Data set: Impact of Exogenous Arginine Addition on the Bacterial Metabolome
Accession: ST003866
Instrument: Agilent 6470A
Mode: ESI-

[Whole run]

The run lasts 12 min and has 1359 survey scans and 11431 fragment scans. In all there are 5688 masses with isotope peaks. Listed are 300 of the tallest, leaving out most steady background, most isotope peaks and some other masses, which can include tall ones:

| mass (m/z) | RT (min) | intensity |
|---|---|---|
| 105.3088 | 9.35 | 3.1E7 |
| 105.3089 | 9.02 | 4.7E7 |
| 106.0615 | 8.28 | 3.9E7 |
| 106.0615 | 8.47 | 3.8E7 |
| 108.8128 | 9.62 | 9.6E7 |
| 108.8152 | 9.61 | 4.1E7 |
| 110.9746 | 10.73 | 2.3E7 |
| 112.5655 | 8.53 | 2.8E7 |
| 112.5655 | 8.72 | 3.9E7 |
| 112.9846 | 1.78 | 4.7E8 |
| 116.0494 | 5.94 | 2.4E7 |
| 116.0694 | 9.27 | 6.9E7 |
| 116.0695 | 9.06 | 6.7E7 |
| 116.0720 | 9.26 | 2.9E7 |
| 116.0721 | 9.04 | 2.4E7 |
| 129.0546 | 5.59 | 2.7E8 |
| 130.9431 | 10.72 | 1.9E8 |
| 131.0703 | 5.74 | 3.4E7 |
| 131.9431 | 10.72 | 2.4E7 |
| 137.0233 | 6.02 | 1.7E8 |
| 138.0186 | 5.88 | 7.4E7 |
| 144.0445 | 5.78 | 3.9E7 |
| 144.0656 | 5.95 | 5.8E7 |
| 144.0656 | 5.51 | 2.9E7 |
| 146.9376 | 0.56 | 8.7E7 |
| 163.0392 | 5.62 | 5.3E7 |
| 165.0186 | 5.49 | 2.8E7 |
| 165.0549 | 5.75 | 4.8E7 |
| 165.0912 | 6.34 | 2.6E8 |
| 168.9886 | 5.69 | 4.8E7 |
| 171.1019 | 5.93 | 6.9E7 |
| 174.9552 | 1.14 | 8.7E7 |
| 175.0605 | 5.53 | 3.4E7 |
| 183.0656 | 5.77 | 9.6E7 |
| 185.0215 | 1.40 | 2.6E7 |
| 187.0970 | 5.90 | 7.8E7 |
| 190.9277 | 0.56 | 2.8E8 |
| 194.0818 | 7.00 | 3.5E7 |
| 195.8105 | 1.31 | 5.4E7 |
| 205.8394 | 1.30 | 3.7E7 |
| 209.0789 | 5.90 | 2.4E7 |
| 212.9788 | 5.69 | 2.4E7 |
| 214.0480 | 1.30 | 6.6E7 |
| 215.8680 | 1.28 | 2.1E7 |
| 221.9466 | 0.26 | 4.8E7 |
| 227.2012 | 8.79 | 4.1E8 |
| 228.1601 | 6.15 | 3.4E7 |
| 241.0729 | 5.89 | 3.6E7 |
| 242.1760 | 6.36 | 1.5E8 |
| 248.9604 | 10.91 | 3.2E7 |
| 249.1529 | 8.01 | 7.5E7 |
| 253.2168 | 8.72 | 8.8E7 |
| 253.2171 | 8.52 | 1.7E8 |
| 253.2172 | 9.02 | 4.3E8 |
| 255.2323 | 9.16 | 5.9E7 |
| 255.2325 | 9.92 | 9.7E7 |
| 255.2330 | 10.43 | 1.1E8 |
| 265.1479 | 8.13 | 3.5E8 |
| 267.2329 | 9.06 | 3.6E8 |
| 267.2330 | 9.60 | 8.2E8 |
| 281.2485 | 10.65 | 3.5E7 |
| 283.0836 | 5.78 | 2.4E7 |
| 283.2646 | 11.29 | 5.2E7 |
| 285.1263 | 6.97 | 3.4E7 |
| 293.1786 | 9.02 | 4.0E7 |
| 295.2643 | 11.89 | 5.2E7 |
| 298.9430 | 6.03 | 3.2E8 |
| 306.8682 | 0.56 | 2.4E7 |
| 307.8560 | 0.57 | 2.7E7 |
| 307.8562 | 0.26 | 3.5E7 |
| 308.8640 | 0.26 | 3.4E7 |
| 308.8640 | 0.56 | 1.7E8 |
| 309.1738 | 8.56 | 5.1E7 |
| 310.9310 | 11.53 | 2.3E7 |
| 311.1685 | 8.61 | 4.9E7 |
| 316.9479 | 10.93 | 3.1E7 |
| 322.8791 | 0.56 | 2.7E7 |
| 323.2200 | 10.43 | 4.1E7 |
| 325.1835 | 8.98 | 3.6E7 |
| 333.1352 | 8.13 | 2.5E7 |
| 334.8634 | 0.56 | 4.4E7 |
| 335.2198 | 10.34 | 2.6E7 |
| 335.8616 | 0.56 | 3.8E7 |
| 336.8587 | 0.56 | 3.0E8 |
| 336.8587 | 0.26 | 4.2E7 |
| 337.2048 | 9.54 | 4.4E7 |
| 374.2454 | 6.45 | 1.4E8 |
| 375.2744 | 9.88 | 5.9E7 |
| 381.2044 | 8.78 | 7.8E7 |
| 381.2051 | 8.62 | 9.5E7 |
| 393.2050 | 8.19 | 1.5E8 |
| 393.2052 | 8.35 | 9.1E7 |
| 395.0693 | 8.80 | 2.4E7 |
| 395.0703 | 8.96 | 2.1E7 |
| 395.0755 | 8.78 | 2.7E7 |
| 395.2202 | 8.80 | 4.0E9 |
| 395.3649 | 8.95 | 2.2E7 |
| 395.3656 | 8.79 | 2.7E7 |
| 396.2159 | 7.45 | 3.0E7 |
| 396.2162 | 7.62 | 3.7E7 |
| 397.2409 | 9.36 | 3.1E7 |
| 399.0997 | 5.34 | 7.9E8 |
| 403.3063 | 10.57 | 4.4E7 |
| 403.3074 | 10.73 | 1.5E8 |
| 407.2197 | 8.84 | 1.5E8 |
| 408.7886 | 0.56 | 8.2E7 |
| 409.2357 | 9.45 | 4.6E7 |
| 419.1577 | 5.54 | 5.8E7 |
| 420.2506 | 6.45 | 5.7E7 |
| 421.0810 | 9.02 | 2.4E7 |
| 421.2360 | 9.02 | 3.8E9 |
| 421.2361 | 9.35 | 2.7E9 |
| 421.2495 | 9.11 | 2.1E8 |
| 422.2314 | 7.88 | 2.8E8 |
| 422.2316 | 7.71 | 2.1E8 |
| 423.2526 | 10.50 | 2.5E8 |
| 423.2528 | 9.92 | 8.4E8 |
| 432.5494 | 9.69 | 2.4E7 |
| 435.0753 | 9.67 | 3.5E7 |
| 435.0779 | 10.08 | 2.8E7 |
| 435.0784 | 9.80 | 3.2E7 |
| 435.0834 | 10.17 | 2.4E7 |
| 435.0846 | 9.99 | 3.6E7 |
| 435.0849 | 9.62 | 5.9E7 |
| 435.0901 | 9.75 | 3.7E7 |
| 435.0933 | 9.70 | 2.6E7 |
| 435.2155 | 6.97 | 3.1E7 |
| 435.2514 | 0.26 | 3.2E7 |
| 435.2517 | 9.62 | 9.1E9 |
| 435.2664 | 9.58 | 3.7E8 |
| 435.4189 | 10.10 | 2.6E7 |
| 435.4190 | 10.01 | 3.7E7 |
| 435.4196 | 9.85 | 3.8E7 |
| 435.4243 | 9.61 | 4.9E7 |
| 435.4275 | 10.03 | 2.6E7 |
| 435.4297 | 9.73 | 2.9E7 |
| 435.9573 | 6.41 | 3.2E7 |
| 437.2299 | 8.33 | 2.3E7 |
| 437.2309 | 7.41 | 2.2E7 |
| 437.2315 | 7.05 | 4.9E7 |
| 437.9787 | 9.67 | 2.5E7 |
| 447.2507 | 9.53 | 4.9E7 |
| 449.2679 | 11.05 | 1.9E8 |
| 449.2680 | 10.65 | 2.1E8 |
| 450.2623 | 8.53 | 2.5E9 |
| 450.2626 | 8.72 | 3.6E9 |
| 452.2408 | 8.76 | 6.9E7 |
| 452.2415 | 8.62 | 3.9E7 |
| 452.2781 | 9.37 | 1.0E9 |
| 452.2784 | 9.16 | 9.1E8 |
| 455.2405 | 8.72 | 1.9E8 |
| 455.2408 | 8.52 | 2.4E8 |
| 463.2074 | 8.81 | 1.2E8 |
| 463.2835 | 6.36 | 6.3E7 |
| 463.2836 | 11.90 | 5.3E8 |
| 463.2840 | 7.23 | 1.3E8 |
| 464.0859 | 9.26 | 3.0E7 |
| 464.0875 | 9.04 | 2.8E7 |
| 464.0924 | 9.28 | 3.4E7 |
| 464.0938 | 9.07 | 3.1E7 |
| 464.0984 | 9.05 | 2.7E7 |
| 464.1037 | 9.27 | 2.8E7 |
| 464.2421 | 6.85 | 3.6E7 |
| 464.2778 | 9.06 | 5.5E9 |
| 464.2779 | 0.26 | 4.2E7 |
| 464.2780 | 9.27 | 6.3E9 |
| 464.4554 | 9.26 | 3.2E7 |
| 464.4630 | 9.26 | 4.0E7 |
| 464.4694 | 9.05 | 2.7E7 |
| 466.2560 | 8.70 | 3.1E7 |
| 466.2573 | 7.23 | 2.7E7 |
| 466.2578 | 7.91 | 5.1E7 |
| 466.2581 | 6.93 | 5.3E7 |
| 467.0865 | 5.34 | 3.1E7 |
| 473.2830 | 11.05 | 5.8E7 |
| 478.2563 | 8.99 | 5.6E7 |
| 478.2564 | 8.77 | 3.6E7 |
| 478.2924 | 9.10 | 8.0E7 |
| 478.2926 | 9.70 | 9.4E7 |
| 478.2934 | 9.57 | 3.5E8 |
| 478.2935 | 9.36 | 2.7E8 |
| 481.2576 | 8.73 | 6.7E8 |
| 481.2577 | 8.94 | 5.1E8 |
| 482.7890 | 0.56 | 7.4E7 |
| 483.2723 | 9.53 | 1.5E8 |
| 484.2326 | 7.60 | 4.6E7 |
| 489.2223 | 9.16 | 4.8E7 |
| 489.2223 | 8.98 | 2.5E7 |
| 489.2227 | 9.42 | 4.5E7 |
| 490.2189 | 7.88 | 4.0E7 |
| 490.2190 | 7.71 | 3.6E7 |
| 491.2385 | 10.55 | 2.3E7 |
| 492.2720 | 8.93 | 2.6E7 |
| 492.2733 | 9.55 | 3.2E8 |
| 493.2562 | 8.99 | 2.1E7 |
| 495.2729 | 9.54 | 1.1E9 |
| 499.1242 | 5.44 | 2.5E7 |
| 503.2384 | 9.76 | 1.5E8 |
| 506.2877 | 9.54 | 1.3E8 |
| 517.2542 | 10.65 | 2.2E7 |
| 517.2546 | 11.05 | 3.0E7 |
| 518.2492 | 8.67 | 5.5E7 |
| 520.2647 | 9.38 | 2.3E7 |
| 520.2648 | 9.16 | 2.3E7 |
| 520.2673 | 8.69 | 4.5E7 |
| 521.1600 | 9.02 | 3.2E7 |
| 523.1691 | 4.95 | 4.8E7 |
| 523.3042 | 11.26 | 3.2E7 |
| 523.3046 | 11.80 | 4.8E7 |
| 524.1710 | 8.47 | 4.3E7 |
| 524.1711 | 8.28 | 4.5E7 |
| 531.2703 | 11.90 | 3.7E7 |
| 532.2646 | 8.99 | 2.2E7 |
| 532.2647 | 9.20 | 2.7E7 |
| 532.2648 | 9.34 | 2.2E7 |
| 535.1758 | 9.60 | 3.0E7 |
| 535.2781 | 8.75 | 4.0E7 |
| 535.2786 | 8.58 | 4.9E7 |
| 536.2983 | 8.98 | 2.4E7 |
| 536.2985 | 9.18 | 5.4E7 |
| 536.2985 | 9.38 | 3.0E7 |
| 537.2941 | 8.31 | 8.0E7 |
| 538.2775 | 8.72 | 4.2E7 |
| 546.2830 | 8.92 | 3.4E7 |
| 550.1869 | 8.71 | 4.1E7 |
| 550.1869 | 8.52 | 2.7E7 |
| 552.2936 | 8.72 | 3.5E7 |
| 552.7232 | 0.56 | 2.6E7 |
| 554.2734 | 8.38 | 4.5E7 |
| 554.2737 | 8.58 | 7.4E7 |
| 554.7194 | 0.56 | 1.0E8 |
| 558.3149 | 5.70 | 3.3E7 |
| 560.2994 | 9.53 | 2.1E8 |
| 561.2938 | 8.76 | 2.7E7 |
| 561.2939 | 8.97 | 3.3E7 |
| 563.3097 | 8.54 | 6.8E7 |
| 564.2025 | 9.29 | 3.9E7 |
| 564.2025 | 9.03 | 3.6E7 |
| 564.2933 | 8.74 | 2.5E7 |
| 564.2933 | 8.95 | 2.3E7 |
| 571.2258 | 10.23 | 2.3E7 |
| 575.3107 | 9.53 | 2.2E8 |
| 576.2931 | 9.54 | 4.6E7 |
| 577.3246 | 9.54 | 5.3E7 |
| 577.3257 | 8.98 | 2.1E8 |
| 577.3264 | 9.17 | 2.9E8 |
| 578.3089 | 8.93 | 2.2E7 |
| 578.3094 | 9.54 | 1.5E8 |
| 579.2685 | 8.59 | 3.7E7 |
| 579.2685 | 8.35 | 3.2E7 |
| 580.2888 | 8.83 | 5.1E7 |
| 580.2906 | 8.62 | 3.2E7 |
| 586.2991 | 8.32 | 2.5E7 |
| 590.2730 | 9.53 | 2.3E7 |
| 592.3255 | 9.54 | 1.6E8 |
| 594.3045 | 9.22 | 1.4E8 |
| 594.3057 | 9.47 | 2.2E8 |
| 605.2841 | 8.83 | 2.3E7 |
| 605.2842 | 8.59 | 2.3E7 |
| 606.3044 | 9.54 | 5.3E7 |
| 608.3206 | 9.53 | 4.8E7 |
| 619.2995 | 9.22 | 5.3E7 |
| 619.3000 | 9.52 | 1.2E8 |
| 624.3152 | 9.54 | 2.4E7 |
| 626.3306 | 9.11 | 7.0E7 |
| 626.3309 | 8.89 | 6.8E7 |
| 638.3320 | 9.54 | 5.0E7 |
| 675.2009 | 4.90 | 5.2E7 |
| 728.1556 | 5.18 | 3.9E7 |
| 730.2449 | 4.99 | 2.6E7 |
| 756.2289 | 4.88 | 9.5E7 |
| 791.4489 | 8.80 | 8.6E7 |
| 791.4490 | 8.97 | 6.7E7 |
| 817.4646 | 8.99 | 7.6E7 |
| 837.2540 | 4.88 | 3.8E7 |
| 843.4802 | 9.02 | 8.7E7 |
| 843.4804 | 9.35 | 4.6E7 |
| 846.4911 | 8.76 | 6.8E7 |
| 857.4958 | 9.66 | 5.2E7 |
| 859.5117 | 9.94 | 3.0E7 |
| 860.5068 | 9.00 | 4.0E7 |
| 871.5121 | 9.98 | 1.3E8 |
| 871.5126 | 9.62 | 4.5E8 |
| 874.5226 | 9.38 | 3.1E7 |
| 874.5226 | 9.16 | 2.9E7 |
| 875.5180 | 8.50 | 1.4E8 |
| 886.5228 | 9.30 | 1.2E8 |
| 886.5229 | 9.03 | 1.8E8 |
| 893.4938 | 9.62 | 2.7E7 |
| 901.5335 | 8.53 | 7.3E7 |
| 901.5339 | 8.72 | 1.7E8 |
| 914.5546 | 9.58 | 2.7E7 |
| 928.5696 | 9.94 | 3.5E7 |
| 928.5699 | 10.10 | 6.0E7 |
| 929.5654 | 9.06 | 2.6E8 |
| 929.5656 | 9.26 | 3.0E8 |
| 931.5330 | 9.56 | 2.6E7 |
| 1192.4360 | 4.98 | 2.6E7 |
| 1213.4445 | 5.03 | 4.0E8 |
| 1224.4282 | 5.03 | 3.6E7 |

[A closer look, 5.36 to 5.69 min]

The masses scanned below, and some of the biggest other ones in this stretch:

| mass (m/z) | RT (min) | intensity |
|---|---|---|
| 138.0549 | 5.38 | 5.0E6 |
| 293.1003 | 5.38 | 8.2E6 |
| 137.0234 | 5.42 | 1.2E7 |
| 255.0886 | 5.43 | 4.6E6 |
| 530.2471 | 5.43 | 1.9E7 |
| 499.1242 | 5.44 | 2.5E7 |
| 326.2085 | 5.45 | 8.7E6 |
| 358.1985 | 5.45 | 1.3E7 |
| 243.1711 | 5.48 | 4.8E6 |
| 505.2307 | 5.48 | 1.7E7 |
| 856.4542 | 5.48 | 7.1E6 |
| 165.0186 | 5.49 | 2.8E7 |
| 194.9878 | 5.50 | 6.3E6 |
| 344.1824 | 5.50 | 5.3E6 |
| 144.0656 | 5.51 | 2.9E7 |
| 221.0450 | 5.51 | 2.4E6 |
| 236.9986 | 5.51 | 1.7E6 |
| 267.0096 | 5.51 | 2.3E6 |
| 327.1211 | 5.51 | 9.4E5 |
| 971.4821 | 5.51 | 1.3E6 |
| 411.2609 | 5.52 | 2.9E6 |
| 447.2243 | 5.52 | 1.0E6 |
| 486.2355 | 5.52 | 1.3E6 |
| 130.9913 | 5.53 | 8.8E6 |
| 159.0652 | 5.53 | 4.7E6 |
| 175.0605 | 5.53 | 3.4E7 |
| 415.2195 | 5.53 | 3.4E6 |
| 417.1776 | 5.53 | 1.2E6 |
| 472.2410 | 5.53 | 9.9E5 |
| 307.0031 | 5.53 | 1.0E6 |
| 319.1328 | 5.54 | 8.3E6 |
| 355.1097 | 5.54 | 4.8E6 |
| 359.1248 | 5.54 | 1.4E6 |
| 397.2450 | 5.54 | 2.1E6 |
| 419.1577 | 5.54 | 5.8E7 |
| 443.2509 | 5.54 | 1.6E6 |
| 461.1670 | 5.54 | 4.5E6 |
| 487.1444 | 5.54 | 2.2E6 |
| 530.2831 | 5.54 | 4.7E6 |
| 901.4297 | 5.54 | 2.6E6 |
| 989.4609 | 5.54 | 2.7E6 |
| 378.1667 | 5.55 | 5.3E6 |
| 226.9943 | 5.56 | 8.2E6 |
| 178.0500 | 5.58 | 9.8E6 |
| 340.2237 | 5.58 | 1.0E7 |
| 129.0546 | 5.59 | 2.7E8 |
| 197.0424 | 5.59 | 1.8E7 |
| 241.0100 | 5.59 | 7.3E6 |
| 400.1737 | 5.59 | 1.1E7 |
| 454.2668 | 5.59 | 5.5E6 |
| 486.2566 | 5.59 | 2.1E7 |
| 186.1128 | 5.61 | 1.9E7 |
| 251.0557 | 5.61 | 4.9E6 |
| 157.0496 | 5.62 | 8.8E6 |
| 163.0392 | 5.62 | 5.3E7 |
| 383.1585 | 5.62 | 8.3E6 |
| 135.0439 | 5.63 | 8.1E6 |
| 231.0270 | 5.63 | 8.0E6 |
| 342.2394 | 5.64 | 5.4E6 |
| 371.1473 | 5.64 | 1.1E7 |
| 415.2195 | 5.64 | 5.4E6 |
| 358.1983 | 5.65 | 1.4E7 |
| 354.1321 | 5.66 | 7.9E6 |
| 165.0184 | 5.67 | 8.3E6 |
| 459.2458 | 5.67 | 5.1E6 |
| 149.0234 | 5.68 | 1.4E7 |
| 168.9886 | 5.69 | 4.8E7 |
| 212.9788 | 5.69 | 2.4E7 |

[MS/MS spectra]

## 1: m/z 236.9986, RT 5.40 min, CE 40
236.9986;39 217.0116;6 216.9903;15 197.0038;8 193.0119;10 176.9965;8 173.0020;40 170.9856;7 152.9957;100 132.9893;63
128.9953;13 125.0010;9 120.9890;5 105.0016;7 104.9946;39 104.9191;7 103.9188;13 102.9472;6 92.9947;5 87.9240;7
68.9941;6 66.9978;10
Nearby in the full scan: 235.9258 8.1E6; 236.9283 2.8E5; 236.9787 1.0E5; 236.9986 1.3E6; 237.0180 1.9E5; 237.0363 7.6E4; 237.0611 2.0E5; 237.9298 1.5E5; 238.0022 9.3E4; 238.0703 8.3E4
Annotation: Composition C6H3F6O3-; not identified further. (p = 0.98).
Peak formulas, by exact mass:
- 66.9978: C4F-
- 92.9947: C3F3- loss of C3H3F3O3
- 104.9946: C4F3- loss of C2H3F3O3
- 120.9890: C4F3O- loss of C2H3F3O2
- 132.9893: C5F3O-
- 152.9957: C5HF4O- loss of CH2F2O2
- 170.9856: C5F5O- loss of CH3FO2
- 173.0020: C5H2F5O- loss of CHFO2
- 176.9965: C4H2F5O2- loss of C2HFO
- 216.9903: C6H2F5O3- loss of HF
- 236.9986: C6H3F6O3- precursor

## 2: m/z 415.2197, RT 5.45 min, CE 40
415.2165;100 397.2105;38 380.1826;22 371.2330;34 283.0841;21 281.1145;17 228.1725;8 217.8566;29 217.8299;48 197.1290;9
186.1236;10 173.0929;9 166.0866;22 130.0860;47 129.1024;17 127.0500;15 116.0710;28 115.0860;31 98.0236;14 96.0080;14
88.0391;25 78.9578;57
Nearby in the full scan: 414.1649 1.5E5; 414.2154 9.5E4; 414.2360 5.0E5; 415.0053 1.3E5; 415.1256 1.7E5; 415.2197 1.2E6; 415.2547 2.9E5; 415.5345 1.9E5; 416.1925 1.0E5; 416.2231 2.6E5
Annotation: Composition C18H31N4O7-; not identified further. (p = 0.97) Class: Polypeptides. A better scan would help confirm this. The spectrum may be mixed.
Peak formulas, by exact mass:
- 88.0391: C3H6NO2-
- 96.0080: C4H2NO2-
- 98.0236: C4H4NO2-
- 115.0860: C5H11N2O-
- 116.0710: C5H10NO2-
- 127.0500: C5H7N2O2-
- 129.1024: C6H13N2O-
- 130.0860: C6H12NO2-
- 166.0866: C9H12NO2-
- 173.0929: C7H13N2O3-
- 186.1236: C8H16N3O2-
- 197.1290: C10H17N2O2-
- 281.1145: C16H15N3O2-•
- 380.1826: C18H26N3O6- loss of H2O + NH3
- 415.2165: C18H31N4O7- precursor

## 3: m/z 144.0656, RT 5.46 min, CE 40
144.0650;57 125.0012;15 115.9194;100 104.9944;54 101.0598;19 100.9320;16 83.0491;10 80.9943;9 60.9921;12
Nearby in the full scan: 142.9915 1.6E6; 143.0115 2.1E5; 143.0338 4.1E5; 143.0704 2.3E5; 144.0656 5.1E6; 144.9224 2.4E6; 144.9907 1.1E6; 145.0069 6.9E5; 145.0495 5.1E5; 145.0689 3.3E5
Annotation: Ion formula probably C6H10NO3-. This spectrum alone may not be enough to confirm it. Some main peaks are unassigned, so the spectrum may be mixed.

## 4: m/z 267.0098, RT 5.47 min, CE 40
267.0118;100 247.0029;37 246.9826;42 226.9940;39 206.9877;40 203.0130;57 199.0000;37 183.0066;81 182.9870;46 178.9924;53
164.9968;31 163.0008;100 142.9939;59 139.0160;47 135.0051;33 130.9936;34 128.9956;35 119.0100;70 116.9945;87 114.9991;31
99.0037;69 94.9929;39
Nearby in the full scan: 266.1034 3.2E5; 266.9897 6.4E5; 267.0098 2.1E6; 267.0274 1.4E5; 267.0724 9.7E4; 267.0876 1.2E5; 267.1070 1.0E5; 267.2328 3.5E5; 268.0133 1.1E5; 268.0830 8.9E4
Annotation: Ion formula probably C7H5F6O4-. (p = 0.67).
Peak formulas, by exact mass:
- 99.0037: C5HF2-
- 114.9991: C5HF2O-
- 116.9945: C5F3-
- 119.0100: C5H2F3- loss of C2H3F3O4
- 130.9936: C5HF2O2-
- 135.0051: C5H2F3O- loss of C2H3F3O3
- 199.0000: C6H3F4O3- loss of CH2F2O
- 203.0130: C6H4F5O2- loss of CHFO2
- 206.9877: C5HF6O2- loss of C2H4O2
- 247.0029: C7H4F5O4- loss of HF

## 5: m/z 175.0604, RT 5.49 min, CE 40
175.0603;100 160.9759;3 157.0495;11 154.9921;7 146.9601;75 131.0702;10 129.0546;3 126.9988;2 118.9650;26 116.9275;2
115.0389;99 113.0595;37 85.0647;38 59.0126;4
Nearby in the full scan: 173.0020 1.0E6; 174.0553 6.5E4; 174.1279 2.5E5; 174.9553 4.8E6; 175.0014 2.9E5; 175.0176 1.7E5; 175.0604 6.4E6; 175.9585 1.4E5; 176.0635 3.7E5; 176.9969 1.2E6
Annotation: Composition C7H11O5-; not identified further. (p = 1.00).
Peak formulas, by exact mass:
- 85.0647: C5H9O- loss of C2H2O4
- 113.0595: C6H9O2- loss of CH2O3
- 115.0389: C5H7O3- loss of C2H4O2
- 131.0702: C6H11O3- loss of CO2
- 157.0495: C7H9O4- loss of H2O
- 175.0603: C7H11O5- precursor

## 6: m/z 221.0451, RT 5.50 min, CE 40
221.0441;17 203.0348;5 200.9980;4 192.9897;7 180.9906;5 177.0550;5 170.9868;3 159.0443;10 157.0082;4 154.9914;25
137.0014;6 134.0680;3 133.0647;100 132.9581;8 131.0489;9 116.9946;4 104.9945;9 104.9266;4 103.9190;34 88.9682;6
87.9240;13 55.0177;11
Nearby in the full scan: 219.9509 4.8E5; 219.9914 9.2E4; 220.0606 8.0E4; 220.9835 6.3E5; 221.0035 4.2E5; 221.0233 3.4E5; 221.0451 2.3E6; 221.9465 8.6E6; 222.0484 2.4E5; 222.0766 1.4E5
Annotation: Ion C11H9O5-, likely [M-H]- of C11H10O5; structure open. (p = 0.99).
Peak formulas, by exact mass:
- 55.0177: C3H3O- loss of C8H6O4
- 131.0489: C9H7O- loss of C2H2O4
- 133.0647: C9H9O- loss of C2O4
- 159.0443: C10H7O2- loss of CH2O3
- 177.0550: C10H9O3- loss of CO2
- 203.0348: C11H7O4- loss of H2O
- 221.0441: C11H9O5- precursor
Possible structures for C11H10O5 [M-H]- (probability):
- 2-Succinylbenzoate, O=C(O)CCC(=O)c1ccccc1C(=O)O 0.10
- something else 0.90

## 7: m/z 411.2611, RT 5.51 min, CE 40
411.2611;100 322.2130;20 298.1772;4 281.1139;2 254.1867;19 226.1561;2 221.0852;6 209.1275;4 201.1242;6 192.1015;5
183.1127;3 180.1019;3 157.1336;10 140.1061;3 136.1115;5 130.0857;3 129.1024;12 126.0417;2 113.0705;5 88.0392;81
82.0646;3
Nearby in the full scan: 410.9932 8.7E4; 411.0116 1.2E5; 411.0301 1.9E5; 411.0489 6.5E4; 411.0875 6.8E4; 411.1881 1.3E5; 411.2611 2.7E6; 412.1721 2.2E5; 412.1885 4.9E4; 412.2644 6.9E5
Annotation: Composition C20H35N4O5-; not identified further. (p = 1.00). Class: Polypeptides.
Peak formulas, by exact mass:
- 88.0392: C3H6NO2-
- 113.0705: C5H9N2O-
- 129.1024: C6H13N2O-
- 136.1115: C9H14N-
- 157.1336: C8H17N2O-
- 192.1015: C11H14NO2-
- 201.1242: C9H17N2O3-
- 209.1275: C11H17N2O2-
- 254.1867: C13H24N3O2- loss of C7H11NO3
- 411.2611: C20H35N4O5- precursor

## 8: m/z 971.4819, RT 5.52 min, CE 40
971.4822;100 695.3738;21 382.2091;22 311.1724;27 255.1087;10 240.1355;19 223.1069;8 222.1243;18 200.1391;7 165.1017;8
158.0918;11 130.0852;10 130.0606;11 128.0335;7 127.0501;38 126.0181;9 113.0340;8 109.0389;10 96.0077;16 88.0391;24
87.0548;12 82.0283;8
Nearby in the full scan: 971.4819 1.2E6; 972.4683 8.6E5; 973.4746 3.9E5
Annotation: Formula: undetermined. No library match.

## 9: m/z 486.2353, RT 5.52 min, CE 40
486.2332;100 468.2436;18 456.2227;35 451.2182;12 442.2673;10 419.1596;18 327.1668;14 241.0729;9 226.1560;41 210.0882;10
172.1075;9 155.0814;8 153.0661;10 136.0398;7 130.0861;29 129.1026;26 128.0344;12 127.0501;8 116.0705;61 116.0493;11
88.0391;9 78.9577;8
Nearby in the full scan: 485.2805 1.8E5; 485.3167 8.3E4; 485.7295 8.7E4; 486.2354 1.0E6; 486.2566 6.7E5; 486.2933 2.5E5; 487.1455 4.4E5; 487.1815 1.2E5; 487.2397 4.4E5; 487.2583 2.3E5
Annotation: Ion C24H32N5O6-, likely [M-H]- of C24H33N5O6; structure open. (p = 0.97).
Peak formulas, by exact mass:
- 88.0391: C3H6NO2-
- 116.0493: C8H6N-
- 116.0705: C5H10NO2-
- 127.0501: C5H7N2O2-
- 128.0344: C5H6NO3-
- 129.1026: C6H13N2O-
- 130.0861: C6H12NO2-
- 136.0398: C7H6NO2-
- 153.0661: C7H9N2O2-
- 155.0814: C7H11N2O2-
- 172.1075: C7H14N3O2-
- 451.2182: C24H29N5O4-•
- 456.2227: C23H30N5O5- loss of CH2O
- 486.2332: C24H32N5O6- precursor

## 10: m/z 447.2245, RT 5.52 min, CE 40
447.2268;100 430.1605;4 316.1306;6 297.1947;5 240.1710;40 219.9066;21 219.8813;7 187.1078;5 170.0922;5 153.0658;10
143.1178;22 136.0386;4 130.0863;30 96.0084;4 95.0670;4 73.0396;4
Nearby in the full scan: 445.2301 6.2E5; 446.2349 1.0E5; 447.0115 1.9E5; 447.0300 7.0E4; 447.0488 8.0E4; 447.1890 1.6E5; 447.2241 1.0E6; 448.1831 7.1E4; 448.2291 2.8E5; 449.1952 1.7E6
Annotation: Formula candidates: C22H31N4O6- 0.30. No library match.

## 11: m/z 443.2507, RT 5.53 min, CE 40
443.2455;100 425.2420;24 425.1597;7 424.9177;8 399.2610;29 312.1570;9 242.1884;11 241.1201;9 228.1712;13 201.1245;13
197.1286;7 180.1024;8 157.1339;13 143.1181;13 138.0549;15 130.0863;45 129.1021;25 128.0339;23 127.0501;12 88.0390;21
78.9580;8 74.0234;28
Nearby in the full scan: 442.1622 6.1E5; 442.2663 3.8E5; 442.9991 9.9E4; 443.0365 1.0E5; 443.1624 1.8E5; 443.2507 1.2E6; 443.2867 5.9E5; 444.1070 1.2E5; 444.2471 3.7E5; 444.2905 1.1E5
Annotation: Composition C20H35N4O7-; not identified further. (p = 0.94). Class: Polypeptides. This ion alone may not settle the call.
Peak formulas, by exact mass:
- 74.0234: C2H4NO2-
- 88.0390: C3H6NO2-
- 127.0501: C5H7N2O2-
- 128.0339: C5H6NO3-
- 129.1021: C6H13N2O-
- 130.0863: C6H12NO2-
- 138.0549: C7H8NO2-
- 143.1181: C7H15N2O-
- 157.1339: C8H17N2O-
- 180.1024: C10H14NO2-
- 197.1286: C10H17N2O2-
- 228.1712: C11H22N3O2-
- 241.1201: C14H15N3O-•
- 242.1884: C17H24N-
- 399.2610: C19H35N4O5- loss of CO2
- 443.2455: C20H35N4O7- precursor

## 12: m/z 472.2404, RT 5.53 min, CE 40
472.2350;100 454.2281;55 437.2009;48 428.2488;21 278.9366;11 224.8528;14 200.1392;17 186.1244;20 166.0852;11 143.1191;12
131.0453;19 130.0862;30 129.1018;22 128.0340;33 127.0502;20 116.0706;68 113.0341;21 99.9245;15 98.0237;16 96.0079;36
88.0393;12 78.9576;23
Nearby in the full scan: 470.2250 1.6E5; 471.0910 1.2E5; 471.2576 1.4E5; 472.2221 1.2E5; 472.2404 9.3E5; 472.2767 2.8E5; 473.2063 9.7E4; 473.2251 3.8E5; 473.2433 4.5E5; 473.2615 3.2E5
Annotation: Neutral losses: H2O to 454.2281, H2O + NH3 to 437.2009, CO2 to 428.2488. Formula candidates: C26H32F2N3O3- 0.16. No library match.

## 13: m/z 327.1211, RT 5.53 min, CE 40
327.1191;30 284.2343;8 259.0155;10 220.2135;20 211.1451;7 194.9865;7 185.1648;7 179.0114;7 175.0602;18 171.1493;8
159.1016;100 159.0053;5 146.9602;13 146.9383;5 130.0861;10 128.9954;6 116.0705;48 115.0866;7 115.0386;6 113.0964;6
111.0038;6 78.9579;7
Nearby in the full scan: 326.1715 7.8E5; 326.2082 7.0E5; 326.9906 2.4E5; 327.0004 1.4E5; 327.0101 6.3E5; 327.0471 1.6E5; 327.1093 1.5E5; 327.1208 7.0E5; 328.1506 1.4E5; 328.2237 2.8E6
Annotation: Formula: undetermined. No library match. The spectrum may be mixed.

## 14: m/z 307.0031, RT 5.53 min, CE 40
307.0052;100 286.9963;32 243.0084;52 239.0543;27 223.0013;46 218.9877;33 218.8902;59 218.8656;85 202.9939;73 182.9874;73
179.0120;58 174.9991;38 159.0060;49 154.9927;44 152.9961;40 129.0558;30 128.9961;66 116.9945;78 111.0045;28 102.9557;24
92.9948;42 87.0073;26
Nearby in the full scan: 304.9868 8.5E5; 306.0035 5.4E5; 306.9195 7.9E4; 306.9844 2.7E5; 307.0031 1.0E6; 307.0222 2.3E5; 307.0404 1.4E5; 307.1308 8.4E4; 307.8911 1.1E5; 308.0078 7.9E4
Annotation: Neutral losses: HF to 286.9963. Formula: undetermined. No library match.

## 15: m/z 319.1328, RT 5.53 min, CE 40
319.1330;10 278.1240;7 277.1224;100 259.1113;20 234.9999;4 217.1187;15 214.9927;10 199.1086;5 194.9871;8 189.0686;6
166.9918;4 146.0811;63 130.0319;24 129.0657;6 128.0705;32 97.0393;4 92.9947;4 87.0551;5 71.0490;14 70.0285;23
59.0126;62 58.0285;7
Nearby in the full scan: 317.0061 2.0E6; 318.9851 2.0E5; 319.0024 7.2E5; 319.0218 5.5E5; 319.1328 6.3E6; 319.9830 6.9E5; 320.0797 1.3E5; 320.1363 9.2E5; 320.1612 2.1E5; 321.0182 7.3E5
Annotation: Composition C13H23N2O5S-; not identified further. (p = 1.00). Class: Carboxylic acids and derivatives.
Peak formulas, by exact mass:
- 58.0285: C2H4NO-
- 59.0126: C2H3O2-
- 70.0285: C3H4NO-
- 71.0490: C4H7O-
- 87.0551: C3H7N2O-
- 128.0705: C6H10NO2- loss of C7H13NO3S
- 129.0657: C5H9N2O2- loss of C8H14O3S
- 130.0319: C5H8NOS- loss of C8H15NO4
- 146.0811: C6H12NO3- loss of C7H11NO2S
- 189.0686: C7H13N2O2S- loss of C6H10O3
- 199.1086: C9H15N2O3- loss of C4H8O2S
- 217.1187: C9H17N2O4- loss of C4H6OS
- 259.1113: C11H19N2O3S- loss of C2H4O2
- 277.1224: C11H21N2O4S- loss of C2H2O
- 319.1330: C13H23N2O5S- precursor

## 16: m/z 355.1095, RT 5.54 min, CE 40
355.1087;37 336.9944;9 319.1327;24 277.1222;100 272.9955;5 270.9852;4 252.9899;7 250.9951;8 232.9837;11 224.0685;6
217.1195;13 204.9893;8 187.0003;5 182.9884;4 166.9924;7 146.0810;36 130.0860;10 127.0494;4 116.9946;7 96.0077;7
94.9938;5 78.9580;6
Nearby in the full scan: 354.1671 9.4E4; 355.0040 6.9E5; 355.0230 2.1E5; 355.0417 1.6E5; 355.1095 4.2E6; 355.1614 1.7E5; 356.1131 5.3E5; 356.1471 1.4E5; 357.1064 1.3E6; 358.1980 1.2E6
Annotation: Ion C13H24ClN2O5S-, likely [M+Cl]- of C13H24N2O5S; structure open. (p = 0.93). Class: Carboxylic acids and derivatives. This ion alone may not settle the call.
Peak formulas, by exact mass:
- 78.9580: CClO2-
- 96.0077: C4H2NO2-
- 130.0860: C6H12NO2-
- 146.0810: C6H12NO3-
- 166.9924: C5H8ClO2S- loss of C8H16N2O3
- 182.9884: C5H8ClO3S- loss of C8H16N2O2
- 204.9893: C7H6ClO5-
- 224.0685: C8H15ClNO4- loss of C5H9NOS
- 277.1222: C11H21N2O4S- loss of C2H3ClO
- 319.1327: C13H23N2O5S- loss of HCl
- 355.1087: C13H24ClN2O5S- precursor

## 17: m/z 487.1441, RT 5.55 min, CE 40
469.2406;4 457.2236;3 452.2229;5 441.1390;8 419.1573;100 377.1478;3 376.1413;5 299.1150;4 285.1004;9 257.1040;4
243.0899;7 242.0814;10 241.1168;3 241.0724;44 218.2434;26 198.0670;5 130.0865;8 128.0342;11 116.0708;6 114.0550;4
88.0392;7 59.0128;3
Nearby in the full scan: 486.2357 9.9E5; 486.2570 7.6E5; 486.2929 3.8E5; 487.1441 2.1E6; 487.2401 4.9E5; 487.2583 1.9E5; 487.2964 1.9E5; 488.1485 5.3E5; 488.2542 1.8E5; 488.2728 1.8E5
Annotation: Ion formula probably C20H24N4NaO9-. This ion alone may not settle the call.

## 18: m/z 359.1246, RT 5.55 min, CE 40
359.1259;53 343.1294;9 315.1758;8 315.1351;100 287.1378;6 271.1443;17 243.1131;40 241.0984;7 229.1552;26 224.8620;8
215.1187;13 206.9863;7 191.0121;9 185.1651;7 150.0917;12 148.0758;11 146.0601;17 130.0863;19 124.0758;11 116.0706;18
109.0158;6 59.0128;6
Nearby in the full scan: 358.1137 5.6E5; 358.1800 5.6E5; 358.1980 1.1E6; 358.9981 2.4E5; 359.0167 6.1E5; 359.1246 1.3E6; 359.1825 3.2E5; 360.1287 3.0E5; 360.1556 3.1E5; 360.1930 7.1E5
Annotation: Formula: undetermined. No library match. The spectrum may be mixed.

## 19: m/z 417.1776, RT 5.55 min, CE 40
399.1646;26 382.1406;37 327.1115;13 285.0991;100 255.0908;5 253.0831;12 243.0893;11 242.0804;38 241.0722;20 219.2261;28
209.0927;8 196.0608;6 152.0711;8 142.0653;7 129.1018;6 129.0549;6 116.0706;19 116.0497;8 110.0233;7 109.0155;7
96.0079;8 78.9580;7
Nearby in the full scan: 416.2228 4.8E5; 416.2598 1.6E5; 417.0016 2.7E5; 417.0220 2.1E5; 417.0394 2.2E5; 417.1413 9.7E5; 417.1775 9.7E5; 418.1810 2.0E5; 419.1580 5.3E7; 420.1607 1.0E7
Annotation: Formula candidates: C20H25N4O6- 0.62. The first would be C20H26N4O6 as [M-H]-. If C20H25N4O6-: assigned product ions: 399.1646 C20H23N4O5-, 382.1406 C20H20N3O5-, 255.0908 C18H11N2-, 242.0804 C14H12NO3-, 241.0722 C12H9N4O2-, 209.0927 C10H13N2O3-, 196.0608 C9H10NO4-, 152.0711 C8H10NO2-, 142.0653 C10H8N-, 129.1018 C6H13N2O-, 129.0549 C6H9O3-, 116.0706 C5H10NO2-, 116.0497 C8H6N-, 110.0233 C5H4NO2-, 96.0079 C4H2NO2-. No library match. The spectrum may be mixed.

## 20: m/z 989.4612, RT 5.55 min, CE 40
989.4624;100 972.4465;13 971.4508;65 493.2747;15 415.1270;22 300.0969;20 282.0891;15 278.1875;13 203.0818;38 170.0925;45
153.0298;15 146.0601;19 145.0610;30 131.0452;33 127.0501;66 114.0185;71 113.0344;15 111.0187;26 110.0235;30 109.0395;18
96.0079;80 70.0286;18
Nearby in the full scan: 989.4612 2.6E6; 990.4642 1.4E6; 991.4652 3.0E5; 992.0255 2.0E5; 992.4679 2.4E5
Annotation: Formula: undetermined. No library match.

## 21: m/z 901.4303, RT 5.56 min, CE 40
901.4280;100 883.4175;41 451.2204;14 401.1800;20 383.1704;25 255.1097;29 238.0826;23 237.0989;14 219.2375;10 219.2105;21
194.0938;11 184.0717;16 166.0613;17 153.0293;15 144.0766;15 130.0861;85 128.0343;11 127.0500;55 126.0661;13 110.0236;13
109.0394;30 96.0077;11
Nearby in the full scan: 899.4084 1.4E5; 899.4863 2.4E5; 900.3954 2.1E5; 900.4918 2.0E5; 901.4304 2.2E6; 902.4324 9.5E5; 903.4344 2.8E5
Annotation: Neutral losses: H2O to 883.4175. Formula: undetermined. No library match.

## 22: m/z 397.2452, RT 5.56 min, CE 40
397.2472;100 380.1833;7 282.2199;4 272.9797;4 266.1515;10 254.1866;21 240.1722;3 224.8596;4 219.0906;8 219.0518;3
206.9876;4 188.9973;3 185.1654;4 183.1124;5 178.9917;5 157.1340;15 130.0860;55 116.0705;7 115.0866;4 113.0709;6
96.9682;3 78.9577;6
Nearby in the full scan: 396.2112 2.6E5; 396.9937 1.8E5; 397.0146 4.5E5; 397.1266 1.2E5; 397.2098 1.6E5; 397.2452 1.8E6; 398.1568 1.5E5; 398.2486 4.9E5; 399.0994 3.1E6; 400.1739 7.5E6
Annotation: Formula candidates: C19H33N4O5- 0.16. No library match.

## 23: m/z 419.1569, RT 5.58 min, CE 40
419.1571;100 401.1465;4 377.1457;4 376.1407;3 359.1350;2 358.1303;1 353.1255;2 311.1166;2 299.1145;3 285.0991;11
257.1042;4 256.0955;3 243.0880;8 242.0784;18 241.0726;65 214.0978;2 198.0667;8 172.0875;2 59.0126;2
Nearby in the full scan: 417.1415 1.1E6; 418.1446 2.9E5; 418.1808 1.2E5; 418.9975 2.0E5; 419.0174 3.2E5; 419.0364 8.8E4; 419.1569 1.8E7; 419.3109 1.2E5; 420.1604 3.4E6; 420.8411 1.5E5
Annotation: Ion C19H23N4O7-, likely [M-H]- of C19H24N4O7; structure open. (p = 0.72). Class: Pteridines and derivatives.
Peak formulas, by exact mass:
- 198.0667: C11H8N3O-
- 243.0880: C12H11N4O2- loss of C7H12O5
- 256.0955: C15H14NO3- loss of C4H9N3O4
- 401.1465: C19H21N4O6- loss of H2O
- 419.1571: C19H23N4O7- precursor
Possible structures for C19H24N4O7 [M-H]- (probability):
- CC(=O)N1c2cc(C)c(C)cc2N(CC(O)C(O)C(O)CO)c2[nH]c(=O)[nH]c(=O)c21 (in silico) 0.11
- Cc1cc2nc3c(=O)n(C(C)O)c(=O)nc-3n(CC(O)C(O)C(O)CO)c2cc1C 0.03
- something else 0.86

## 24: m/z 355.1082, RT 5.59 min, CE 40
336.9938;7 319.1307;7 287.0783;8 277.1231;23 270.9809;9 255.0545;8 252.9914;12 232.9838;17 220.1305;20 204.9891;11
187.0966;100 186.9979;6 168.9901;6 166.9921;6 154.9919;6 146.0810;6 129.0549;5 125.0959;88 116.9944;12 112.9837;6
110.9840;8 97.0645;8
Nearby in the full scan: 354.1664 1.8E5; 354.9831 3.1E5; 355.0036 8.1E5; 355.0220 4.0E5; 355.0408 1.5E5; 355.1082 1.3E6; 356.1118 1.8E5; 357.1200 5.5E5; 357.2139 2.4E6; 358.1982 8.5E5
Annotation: Formula candidates: C13H24ClN2O5S- 0.15. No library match. The spectrum may be mixed.

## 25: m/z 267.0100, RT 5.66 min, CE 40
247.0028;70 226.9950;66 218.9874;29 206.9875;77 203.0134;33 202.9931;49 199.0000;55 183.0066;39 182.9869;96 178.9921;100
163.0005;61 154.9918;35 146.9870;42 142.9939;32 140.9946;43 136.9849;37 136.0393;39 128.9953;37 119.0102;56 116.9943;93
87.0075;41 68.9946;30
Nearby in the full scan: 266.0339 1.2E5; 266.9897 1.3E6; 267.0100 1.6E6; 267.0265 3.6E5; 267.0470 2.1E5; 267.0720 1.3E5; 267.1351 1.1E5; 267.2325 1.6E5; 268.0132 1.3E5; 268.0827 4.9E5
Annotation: Neutral losses: HF to 247.0028, C2H4O2 to 206.9875, CH2O2 + H2O to 202.9931. Formula: undetermined. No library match. The spectrum may be mixed.

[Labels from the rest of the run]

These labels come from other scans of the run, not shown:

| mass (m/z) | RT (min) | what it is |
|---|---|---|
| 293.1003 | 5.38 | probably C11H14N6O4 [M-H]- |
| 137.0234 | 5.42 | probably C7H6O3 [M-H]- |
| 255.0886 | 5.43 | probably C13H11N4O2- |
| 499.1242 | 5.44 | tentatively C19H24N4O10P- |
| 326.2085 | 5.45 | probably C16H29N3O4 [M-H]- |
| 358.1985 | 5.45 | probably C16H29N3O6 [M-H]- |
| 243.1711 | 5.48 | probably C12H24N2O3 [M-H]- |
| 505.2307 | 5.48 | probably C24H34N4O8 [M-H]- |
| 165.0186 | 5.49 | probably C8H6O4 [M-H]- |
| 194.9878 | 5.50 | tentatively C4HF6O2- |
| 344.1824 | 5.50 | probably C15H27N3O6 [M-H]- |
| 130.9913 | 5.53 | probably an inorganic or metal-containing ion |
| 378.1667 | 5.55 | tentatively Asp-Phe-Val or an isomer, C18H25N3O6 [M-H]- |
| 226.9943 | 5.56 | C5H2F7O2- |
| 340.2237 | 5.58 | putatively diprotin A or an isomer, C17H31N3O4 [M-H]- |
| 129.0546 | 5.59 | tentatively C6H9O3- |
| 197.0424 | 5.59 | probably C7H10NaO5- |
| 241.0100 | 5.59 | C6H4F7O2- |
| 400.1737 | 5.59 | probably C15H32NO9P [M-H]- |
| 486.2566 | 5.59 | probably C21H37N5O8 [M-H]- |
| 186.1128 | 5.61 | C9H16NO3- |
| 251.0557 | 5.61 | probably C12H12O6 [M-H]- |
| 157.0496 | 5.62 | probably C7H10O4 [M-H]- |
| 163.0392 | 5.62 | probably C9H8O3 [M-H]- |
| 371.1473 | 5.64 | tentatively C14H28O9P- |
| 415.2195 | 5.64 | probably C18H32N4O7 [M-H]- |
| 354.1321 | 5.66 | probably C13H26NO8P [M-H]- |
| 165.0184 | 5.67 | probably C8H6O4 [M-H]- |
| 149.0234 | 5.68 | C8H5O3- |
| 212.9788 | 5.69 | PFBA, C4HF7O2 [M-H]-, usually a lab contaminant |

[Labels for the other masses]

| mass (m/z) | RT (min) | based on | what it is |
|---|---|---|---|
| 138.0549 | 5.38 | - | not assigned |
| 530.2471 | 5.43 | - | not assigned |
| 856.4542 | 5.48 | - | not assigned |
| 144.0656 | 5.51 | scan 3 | tentatively C6H10NO3- (the spectrum may be mixed) |
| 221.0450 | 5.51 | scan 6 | probably C11H10O5 [M-H]- |
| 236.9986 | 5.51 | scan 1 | C6H3F6O3- |
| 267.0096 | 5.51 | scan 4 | tentatively C7H5F6O4- |
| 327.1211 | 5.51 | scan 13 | not assigned |
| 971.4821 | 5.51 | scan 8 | not assigned |
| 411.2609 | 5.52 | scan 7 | C20H35N4O5- |
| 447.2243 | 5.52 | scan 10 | not assigned |
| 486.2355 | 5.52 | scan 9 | probably C24H33N5O6 [M-H]- |
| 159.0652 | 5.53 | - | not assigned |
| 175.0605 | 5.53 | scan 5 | C7H11O5- |
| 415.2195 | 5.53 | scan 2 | probably C18H31N4O7- (the spectrum may be mixed) |
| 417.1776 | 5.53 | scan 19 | not assigned |
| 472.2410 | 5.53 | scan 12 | not assigned |
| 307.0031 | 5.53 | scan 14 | not assigned |
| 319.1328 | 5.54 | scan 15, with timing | probably [M-H]- of the molecule that gives 355.1097 (C13H24N2O5S) |
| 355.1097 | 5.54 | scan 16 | probably C13H24N2O5S [M+Cl]- |
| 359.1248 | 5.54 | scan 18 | not assigned |
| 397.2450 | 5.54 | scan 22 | not assigned |
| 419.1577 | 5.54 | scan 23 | probably C19H24N4O7 [M-H]- |
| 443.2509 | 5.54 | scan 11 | probably C20H35N4O7- |
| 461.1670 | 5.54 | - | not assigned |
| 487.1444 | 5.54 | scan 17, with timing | probably [M-H+HCOONa]- of the molecule that gives 419.1577 (C19H24N4O7) |
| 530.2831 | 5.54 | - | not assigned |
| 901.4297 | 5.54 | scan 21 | not assigned |
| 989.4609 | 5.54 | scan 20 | not assigned |
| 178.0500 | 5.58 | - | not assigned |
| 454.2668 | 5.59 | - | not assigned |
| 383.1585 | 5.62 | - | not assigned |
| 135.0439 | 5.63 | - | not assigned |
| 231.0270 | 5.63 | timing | probably [M-H+HCOONa]- of the molecule that gives 163.0392 (C9H8O3) |
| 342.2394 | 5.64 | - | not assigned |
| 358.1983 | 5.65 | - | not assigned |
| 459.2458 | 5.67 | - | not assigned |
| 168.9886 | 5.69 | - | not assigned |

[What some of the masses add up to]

- At 5.54 min, 2 masses probably come from one molecule, C19H24N4O7: 419.1577 [M-H]- and 487.1444 [M-H+HCOONa]-.
- At 5.54 min, 2 masses probably come from one molecule, C13H24N2O5S: 355.1097 [M+Cl]- and 319.1328 [M-H]-.
- At 5.62 min, 2 masses probably come from one molecule, C9H8O3: 163.0392 [M-H]- and 231.0270 [M-H+HCOONa]-.